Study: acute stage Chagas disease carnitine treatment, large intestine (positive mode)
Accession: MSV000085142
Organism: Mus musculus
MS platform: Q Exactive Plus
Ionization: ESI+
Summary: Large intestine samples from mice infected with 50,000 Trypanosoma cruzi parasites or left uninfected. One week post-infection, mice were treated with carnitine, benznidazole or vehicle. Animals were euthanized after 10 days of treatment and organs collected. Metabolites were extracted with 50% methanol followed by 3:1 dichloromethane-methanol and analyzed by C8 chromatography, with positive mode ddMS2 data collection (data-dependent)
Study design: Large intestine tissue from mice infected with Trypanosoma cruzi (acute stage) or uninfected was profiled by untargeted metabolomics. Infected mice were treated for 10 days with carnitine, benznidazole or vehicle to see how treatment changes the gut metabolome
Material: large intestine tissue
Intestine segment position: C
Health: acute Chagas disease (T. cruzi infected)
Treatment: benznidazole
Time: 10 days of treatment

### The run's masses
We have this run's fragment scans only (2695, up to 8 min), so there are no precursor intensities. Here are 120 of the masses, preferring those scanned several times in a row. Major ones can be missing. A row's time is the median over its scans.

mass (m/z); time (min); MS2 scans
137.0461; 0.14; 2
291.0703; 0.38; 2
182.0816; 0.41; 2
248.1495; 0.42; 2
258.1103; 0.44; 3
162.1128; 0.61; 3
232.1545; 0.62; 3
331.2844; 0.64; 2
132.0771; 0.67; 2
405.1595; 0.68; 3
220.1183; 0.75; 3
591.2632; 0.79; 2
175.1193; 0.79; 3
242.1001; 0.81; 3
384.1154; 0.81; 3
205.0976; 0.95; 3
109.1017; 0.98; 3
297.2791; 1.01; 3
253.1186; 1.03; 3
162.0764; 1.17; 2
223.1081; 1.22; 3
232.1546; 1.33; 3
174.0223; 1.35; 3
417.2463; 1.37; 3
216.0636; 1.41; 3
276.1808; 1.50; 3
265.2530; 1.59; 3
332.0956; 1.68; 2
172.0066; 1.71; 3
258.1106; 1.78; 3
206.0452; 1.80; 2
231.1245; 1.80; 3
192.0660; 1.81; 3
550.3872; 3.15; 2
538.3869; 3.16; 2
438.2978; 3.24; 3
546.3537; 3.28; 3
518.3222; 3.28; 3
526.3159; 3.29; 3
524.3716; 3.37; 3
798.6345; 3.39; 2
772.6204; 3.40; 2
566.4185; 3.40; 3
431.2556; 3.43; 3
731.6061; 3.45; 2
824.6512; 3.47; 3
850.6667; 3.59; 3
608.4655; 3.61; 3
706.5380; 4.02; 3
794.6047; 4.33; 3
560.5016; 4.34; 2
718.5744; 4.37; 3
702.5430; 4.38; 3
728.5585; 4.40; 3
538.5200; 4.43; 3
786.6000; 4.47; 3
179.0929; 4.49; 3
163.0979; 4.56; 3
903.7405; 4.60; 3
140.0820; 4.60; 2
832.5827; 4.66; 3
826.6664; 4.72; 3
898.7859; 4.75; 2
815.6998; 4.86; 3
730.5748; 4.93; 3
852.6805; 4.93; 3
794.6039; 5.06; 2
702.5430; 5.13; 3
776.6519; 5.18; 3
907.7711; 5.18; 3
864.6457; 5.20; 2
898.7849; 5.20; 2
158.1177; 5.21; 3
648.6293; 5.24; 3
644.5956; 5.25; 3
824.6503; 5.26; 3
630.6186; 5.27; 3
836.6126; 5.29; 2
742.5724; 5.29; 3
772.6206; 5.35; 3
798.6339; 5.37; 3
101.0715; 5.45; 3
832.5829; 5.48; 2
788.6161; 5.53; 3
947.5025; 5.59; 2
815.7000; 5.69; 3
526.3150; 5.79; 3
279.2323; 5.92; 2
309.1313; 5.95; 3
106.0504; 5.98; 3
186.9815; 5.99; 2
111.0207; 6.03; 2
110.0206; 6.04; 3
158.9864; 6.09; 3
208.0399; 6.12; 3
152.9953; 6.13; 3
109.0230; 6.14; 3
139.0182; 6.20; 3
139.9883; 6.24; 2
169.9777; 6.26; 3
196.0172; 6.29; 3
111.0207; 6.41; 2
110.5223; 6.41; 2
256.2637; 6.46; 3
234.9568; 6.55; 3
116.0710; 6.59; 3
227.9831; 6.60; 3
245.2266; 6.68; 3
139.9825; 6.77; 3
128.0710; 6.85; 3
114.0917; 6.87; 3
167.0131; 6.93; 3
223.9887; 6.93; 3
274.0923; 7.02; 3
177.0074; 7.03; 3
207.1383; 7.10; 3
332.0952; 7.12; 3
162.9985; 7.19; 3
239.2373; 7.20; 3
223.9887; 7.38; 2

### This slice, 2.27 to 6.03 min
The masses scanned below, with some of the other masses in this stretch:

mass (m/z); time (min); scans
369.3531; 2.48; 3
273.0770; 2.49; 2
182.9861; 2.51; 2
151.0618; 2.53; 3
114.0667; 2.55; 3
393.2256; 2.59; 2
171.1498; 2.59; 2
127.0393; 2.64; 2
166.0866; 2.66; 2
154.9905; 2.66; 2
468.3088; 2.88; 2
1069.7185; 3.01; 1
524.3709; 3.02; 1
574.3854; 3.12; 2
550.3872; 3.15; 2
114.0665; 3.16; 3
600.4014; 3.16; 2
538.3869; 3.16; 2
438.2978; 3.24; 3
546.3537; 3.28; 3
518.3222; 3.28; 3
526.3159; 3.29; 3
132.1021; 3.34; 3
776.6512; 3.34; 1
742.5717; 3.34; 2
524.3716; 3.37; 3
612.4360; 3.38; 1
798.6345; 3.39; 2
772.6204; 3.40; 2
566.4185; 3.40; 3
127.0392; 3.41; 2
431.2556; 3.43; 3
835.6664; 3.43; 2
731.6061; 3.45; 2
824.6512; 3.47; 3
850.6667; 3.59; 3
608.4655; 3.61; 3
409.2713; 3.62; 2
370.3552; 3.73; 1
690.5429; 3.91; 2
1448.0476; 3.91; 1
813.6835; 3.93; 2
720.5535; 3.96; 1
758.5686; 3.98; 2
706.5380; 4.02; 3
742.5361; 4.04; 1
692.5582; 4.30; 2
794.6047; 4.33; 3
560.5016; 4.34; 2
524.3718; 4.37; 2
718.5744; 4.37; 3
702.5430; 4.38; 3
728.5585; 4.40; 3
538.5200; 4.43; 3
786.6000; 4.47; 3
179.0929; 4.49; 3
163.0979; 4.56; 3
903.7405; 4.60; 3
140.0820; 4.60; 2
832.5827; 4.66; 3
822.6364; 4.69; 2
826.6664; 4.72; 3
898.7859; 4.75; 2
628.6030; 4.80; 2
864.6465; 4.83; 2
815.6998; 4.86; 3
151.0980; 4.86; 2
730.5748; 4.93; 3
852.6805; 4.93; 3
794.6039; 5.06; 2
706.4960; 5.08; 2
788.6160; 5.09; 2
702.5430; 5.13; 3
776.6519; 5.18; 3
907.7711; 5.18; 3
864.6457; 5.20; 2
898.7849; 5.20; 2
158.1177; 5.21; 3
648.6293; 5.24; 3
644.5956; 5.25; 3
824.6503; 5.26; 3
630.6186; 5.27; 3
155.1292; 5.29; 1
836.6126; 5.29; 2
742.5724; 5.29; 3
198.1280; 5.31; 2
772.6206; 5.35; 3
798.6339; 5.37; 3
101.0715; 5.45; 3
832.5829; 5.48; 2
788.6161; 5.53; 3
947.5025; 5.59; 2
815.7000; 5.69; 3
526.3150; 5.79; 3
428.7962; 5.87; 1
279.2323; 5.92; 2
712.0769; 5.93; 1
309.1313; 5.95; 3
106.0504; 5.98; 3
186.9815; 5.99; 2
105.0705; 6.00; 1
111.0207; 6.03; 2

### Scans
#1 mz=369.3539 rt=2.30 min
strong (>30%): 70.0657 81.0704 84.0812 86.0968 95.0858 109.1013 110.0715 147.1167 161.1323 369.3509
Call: Small ions: 147.1167 C11H15+, 109.1013 C8H13+, 84.0812 C5H10N+, 81.0704 C6H9+, 70.0657 C4H8N+. Often a marker: 84.0812 (lysine or pipecolate immonium), 70.0657 (proline immonium); isomers are possible.

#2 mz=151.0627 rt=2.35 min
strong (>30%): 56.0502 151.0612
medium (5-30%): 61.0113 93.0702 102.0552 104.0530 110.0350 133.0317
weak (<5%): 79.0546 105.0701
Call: Small ions: 110.0350 C4H4N3O+, 105.0701 C8H9+, 93.0702 C7H9+, 79.0546 C6H7+, 56.0502 C3H6N+.

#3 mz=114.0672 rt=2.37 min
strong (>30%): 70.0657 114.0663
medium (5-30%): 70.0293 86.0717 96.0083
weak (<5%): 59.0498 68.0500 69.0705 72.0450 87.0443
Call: Neutral losses: CO to 86.0717. Small ions: 72.0450 C3H6NO+, 70.0657 C4H8N+, 70.0293 C3H4NO+, 69.0705 C5H9+, 68.0500 C4H6N+. Often a marker: 70.0657 (proline immonium); isomers are possible.

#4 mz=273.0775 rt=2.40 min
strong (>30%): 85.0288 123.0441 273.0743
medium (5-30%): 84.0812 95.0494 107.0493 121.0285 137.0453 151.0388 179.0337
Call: Small ions: 107.0493 C7H7O+, 95.0494 C6H7O+, 85.0288 C4H5O2+.

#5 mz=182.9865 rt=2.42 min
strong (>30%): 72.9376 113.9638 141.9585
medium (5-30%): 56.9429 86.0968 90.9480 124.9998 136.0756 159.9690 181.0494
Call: Probably not a sample metabolite as such: iron adduct ion, FeC5H7N2O2+.

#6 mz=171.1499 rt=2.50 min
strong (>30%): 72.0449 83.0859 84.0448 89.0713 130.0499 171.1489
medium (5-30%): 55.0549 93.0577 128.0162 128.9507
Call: Fragment formulas: 89.0713 C3H9N2O+, 84.0448 C4H6NO+, 72.0449 C3H6NO+. Ion C9H19N2O+, likely [M+H]+ of C9H18N2O; structure open.
Candidates for C9H18N2O [M+H]+, with the chance of each:
- 0.14 3-Cyclohexyl-1,1-dimethylurea, CN(C)C(=O)NC1CCCCC1
- 0.86 something else

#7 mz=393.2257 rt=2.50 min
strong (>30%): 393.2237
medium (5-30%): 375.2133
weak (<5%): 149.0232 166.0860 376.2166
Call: Assigned ions: 375.2133 C20H32NaO5+, 149.0232 C8H5O3+. Tentatively 6-keto-PGF1a, CCCCCC(O)C=CC1C(O)CC(O)C1CC(=O)CCCCC(=O)O (C20H34O6, [M+Na]+). Class: Fatty Acyls.
Candidates for C20H34O6 [M+Na]+, with the chance of each:
- 0.64 6-keto-PGF1a, CCCCCC(O)C=CC1C(O)CC(O)C1CC(=O)CCCCC(=O)O
- 0.12 TXB2, CCCCCC(O)C=CC1OC(O)CC(O)C1CC=CCCCC(=O)O
- 0.06 19R-Hydroxy-PGE1, CC(O)CCCC(O)C=CC1C(O)CC(=O)C1CCCCCCC(=O)O
- 0.18 something else

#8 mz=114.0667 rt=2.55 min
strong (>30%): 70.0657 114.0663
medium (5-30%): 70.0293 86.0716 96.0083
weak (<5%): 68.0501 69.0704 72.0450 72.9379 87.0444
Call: Assigned ions: 86.0716 C3H8N3+, 72.0450 C3H6NO+, 70.0293 C3H4NO+. Ion C4H8N3O+, likely [M+H]+ of C4H7N3O; structure open.

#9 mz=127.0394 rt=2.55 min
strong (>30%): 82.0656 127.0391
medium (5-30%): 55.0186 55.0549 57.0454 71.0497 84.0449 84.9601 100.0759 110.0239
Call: Ion formula probably C6H7O3+.

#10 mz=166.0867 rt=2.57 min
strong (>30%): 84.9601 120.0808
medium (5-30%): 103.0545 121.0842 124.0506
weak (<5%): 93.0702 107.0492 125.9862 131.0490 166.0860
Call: Fragments: 120.0808 C8H10N+, 103.0545 C8H7+. Tentatively Phenylalanine, NC(Cc1ccccc1)C(=O)O (C9H11NO2, [M+H]+).
Candidates for C9H11NO2 [M+H]+, with the chance of each:
- 0.56 Phenylalanine, NC(Cc1ccccc1)C(=O)O
- 0.44 something else

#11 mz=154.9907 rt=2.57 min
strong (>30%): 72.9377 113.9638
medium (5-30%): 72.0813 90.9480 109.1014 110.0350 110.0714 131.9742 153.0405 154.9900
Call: Probably not a sample metabolite as such: iron adduct ion, FeC4H7N2O+.

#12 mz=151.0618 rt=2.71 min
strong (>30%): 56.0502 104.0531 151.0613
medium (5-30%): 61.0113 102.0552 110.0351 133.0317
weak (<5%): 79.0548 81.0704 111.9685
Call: Fragment formulas: 110.0351 C4H4N3O+, 56.0502 C3H6N+. The ion is C6H7N4O+.

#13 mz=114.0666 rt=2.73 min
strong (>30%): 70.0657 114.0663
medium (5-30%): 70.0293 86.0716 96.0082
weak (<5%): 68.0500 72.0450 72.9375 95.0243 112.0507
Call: Assigned product ions: 86.0716 C3H8N3+, 72.0450 C3H6NO+, 70.0293 C3H4NO+. Ion C4H8N3O+, likely [M+H]+ of C4H7N3O; structure open.

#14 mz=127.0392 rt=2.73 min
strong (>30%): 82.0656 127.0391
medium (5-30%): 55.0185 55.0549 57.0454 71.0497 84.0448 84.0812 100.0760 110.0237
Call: Small ions: 71.0497 C4H7O+, 57.0454 C2H5N2+, 55.0549 C4H7+, 55.0185 C3H3O+.

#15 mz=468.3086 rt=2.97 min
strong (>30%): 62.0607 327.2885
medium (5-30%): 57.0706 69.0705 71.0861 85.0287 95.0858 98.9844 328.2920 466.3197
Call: Fragment formulas: 98.9844 H4O4P+, 85.0287 C4H5O2+, 62.0607 C2H8NO+, 57.0706 C4H9+. The ion is C22H47NO7P+. Class: Glycerophospholipids.

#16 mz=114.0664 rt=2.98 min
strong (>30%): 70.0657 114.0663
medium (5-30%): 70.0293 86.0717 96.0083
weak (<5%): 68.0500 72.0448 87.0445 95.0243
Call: Fragments: 86.0717 C3H8N3+, 72.0448 C3H6NO+, 70.0293 C3H4NO+. Ion C4H8N3O+, likely [M+H]+ of C4H7N3O; structure open.

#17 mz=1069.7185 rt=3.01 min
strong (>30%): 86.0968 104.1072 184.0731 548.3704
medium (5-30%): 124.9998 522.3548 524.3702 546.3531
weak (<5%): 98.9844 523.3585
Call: Probably LPC 18:0, C26H54NO7P, as [2M+Na]+. This ion alone may not settle the call.

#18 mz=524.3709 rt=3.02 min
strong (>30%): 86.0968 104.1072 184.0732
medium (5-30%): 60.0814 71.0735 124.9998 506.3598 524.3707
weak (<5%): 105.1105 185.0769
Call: Appears at about the same time as scan 17, and together they fit one molecule, C26H54NO7P, as [2M+Na]+ there and [M+H]+ here. Peaks explained: 184.0732 C5H15NO4P+, 104.1072 C5H14NO+. [M+H]+ of LPC 18:0, C26H54NO7P (rule-based lipid annotation).

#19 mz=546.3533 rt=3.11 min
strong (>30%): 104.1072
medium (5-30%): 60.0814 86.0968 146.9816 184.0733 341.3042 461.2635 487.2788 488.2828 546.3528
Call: Assigned product ions: 487.2788 C23H45NaO7P+, 146.9816 C2H5NaO4P+, 104.1072 C5H14NO+, 86.0968 C5H12N+. Ion C26H54NNaO7P+, likely [M+Na]+ of C26H54NO7P; structure open.

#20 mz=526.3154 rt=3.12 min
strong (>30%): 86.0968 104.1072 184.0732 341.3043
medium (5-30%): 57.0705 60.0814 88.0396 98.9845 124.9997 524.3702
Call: Assigned product ions: 184.0732 C5H15NO4P+, 104.1072 C5H14NO+. Tentatively the lipid LPS 18:0 (C24H48NO9P, [M+H]+).

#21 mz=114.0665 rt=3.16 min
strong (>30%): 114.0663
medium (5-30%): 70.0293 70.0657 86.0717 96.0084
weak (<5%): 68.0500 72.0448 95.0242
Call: Fragments: 86.0717 C3H8N3+, 72.0448 C3H6NO+, 70.0293 C3H4NO+. Ion C4H8N3O+, likely [M+H]+ of C4H7N3O; structure open.

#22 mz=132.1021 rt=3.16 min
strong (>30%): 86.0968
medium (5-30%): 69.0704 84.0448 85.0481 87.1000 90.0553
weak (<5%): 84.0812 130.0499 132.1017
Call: Fragments: 90.0553 C3H8NO2+, 86.0968 C5H12N+, 84.0448 C4H6NO+. Tentatively Leucine, CC(C)CC(N)C(=O)O or a related isomer (C6H13NO2, [M+H]+). Class: Carboxylic acids and derivatives.

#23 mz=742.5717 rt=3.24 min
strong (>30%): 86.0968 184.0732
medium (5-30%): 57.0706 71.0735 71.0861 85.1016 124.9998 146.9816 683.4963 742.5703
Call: Fragments: 146.9816 C2H5NaO4P+, 86.0968 C5H12N+, 85.1016 C6H13+, 71.0861 C5H11+, 57.0706 C4H9+. Ion formula probably C40H82NNaO7P+.

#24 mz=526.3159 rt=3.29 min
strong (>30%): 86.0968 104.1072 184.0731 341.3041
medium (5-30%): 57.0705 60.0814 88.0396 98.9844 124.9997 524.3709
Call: Peaks explained: 184.0731 C5H15NO4P+, 104.1072 C5H14NO+, 86.0968 C5H12N+. Tentatively the lipid LPS 18:0 (C24H48NO9P, [M+H]+).

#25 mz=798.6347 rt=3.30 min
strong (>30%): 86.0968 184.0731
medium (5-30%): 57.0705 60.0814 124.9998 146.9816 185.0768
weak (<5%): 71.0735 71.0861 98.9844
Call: Probably PC O-38:3, C46H88NO7P, as [M+H]+. A better scan would help confirm this.

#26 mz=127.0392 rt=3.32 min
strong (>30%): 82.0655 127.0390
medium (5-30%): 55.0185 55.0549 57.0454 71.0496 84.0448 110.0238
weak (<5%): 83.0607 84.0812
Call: Small ions: 71.0496 C4H7O+, 57.0454 C2H5N2+, 55.0549 C4H7+, 55.0185 C3H3O+.

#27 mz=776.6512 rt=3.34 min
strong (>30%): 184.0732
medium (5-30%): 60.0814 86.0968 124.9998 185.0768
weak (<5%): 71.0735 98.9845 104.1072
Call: Assigned ions: 184.0732 C5H15NO4P+, 124.9998 C2H6O4P+, 86.0968 C5H12N+. Lipid: PC O-36:0 (C44H90NO7P, [M+H]+).

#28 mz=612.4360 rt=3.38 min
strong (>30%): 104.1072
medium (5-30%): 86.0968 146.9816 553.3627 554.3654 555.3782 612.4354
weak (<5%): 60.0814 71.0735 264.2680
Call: Ion formula probably C32H64NNaO6P+. This ion alone may not settle the call.

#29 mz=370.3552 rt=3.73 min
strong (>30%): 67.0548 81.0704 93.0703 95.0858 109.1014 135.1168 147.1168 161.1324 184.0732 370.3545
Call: Small ions: 161.1324 C12H17+, 147.1168 C11H15+, 109.1014 C8H13+, 95.0858 C7H11+, 81.0704 C6H9+.

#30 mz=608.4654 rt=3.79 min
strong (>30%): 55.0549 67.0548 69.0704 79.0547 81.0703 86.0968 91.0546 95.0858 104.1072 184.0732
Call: Peaks explained: 184.0732 C5H15NO4P+, 104.1072 C5H14NO+, 67.0548 C5H7+. Fragments are those of a lysophosphatidylcholine. Mass fits LPC 24:0, C32H66NO7P, as [M+H]+.

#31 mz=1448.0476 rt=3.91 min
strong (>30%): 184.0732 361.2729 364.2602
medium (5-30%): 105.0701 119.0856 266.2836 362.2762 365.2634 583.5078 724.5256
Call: Probably PE O-36:5, C41H74NO7P, as [2M+H]+. This ion alone may not settle the call.

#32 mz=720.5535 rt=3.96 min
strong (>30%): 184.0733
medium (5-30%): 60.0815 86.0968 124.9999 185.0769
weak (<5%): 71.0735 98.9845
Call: Peaks explained: 184.0733 C5H15NO4P+, 86.0968 C5H12N+. Lipid: PC 31:0 (C39H78NO8P, [M+H]+).

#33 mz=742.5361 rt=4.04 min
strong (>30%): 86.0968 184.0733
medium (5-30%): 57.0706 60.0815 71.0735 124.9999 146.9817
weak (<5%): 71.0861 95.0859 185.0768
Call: Comes out with scan 32, and together they fit one molecule, C39H78NO8P, as [M+H]+ there and [M+Na]+ here. So this ion is probably C39H78NNaO8P+.

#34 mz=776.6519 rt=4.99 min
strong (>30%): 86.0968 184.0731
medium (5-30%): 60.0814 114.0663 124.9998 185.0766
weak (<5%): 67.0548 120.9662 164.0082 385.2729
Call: Assigned ions: 184.0731 C5H15NO4P+, 86.0968 C5H12N+. Probably PC O-36:0, C44H90NO7P, as [M+H]+.

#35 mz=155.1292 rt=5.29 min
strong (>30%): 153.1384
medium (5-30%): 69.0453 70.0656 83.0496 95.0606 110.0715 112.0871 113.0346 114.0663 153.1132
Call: Assigned ions: 112.0871 C5H10N3+, 110.0715 C5H8N3+, 69.0453 C3H5N2+. The ion is C7H15N4+. Some main peaks are unassigned, so the spectrum may be mixed.

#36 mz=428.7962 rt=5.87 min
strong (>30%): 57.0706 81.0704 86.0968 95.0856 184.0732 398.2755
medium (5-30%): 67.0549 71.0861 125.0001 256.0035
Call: Small ions: 95.0856 C7H11+, 86.0968 C5H12N+, 81.0704 C6H9+, 67.0549 C5H7+, 57.0706 C4H9+.

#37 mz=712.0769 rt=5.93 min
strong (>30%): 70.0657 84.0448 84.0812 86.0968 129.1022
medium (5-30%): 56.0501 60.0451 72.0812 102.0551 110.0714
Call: Small ions: 86.0968 C5H12N+, 84.0812 C5H10N+, 84.0448 C4H6NO+, 70.0657 C4H8N+, 56.0501 C3H6N+. Often a marker: 86.0968 (leucine or isoleucine immonium), 84.0812 (lysine or pipecolate immonium), 84.0448 (glutamate or glutamine fragment); isomers are possible.

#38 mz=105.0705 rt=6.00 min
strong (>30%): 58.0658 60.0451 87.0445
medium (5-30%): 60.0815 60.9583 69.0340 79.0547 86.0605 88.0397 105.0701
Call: Ion formula probably C8H9+. This spectrum alone may not be enough to confirm it. Some main peaks are unassigned, so the spectrum may be mixed.

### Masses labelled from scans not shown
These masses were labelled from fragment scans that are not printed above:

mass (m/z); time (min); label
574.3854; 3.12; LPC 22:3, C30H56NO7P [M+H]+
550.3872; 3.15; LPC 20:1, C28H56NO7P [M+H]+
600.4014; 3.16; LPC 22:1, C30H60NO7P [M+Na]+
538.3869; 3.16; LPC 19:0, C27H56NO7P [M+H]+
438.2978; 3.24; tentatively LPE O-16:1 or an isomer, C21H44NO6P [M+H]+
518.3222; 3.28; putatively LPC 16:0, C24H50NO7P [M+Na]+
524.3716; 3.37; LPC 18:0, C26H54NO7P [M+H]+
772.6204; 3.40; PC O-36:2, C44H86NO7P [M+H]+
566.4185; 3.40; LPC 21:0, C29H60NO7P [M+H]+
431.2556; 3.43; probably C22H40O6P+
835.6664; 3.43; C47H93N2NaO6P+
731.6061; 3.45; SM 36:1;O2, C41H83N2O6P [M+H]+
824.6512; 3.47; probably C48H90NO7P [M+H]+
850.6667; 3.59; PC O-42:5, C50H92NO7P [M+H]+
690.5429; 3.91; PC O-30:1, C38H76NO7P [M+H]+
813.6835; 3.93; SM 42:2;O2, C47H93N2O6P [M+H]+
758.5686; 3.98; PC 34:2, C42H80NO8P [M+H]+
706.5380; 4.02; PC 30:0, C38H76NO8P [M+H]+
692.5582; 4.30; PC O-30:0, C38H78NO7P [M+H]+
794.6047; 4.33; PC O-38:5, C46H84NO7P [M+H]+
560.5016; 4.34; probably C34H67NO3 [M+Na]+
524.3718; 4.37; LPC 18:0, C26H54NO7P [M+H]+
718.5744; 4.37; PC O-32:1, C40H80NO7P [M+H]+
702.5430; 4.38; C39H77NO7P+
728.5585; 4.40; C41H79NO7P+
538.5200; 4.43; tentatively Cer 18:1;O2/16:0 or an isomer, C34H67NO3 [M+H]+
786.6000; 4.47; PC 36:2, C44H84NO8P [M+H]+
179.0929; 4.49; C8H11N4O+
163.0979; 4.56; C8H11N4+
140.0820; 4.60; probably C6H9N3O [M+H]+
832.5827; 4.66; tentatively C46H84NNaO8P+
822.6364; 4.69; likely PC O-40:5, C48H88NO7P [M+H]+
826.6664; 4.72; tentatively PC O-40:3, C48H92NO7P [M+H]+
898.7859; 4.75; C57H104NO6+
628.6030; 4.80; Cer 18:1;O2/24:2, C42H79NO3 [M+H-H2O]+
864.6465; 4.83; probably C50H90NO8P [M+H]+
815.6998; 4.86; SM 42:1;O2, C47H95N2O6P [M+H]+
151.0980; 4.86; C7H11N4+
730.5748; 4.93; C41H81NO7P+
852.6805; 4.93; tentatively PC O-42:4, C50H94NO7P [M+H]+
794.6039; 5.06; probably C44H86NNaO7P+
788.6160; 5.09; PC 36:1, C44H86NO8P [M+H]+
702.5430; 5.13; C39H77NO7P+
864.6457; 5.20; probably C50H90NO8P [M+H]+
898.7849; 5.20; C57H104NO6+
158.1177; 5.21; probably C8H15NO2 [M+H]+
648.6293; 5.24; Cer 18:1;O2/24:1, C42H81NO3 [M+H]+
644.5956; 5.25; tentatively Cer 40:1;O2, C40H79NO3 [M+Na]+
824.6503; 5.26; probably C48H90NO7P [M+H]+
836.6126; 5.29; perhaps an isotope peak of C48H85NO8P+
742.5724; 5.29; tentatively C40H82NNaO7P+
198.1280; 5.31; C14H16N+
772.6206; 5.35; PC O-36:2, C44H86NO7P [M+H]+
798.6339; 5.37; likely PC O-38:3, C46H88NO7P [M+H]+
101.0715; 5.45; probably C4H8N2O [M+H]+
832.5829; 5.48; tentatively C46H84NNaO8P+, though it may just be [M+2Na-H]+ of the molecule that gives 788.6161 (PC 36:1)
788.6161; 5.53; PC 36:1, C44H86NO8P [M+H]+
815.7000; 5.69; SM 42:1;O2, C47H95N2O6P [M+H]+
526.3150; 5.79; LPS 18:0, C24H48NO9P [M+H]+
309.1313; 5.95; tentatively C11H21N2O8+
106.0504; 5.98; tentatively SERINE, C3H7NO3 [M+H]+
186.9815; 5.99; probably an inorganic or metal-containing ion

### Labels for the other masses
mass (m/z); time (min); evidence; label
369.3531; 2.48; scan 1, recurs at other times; unlabelled (perhaps background, or a peak's tail)
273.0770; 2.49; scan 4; unlabelled
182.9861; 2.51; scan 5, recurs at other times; probably an iron adduct ion (perhaps background, or a peak's tail)
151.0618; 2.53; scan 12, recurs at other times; probably C6H7N4O+ (perhaps background, or a peak's tail)
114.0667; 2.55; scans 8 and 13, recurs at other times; probably C4H7N3O [M+H]+ (perhaps background, or a peak's tail)
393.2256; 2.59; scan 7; tentatively 6-keto-PGF1a, C20H34O6 [M+Na]+
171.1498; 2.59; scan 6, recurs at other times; probably C9H18N2O [M+H]+ (perhaps background, or a peak's tail)
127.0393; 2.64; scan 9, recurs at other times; tentatively C6H7O3+ (perhaps background, or a peak's tail)
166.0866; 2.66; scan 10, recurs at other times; tentatively Phenylalanine, C9H11NO2 [M+H]+ (perhaps background, or a peak's tail)
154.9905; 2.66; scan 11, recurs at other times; probably an iron adduct ion (perhaps background, or a peak's tail)
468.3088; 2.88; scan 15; C22H47NO7P+
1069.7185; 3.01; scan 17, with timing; probably [2M+Na]+ of the molecule that gives 524.3709 (LPC 18:0)
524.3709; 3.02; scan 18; LPC 18:0, C26H54NO7P [M+H]+
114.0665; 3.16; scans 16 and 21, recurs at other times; probably C4H7N3O [M+H]+ (perhaps background, or a peak's tail)
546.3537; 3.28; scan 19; probably C26H54NO7P [M+Na]+
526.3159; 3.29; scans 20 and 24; tentatively LPS 18:0, C24H48NO9P [M+H]+
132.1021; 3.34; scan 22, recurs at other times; tentatively Leucine or an isomer, C6H13NO2 [M+H]+ (perhaps background, or a peak's tail)
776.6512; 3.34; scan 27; PC O-36:0, C44H90NO7P [M+H]+
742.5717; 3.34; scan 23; tentatively C40H82NNaO7P+
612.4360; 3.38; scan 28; tentatively C32H64NNaO6P+
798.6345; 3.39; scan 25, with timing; likely PC O-38:3, C46H88NO7P [M+H]+, though it may just be [M+Na]+ of the molecule that gives 776.6512 (PC O-36:0)
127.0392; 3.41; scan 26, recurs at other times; unlabelled (perhaps background, or a peak's tail)
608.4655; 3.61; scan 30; LPC 24:0, C32H66NO7P [M+H]+
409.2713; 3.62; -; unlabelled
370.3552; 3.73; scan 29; unlabelled
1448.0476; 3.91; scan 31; likely PE O-36:5, C41H74NO7P [2M+H]+
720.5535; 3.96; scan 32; PC 31:0, C39H78NO8P [M+H]+
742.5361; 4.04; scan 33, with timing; probably [M+Na]+ of the molecule that gives 720.5535 (PC 31:0)
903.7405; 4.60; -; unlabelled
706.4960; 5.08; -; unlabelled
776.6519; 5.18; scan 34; likely PC O-36:0, C44H90NO7P [M+H]+
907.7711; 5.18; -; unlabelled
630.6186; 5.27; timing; probably [M+H-H2O]+ of the molecule that gives 648.6293 (Cer 18:1;O2/24:1)
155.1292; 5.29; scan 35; probably C7H15N4+ (the spectrum may be mixed)
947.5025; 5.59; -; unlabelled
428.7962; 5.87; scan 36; unlabelled
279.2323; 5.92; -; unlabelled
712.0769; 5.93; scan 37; unlabelled
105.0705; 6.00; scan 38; tentatively C8H9+ (the spectrum may be mixed)
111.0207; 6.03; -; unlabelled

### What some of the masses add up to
- At 3.02 min, 2 masses probably come from one molecule, LPC 18:0 (C26H54NO7P): 524.3709 [M+H]+ and 1069.7185 [2M+Na]+.
- At 3.96 min, 2 masses probably come from one molecule, PC 31:0 (C39H78NO8P): 720.5535 [M+H]+ and 742.5361 [M+Na]+.
- At 5.24 min, 2 masses probably come from one molecule, Cer 18:1;O2/24:1 (C42H81NO3): 648.6293 [M+H]+ and 630.6186 [M+H-H2O]+.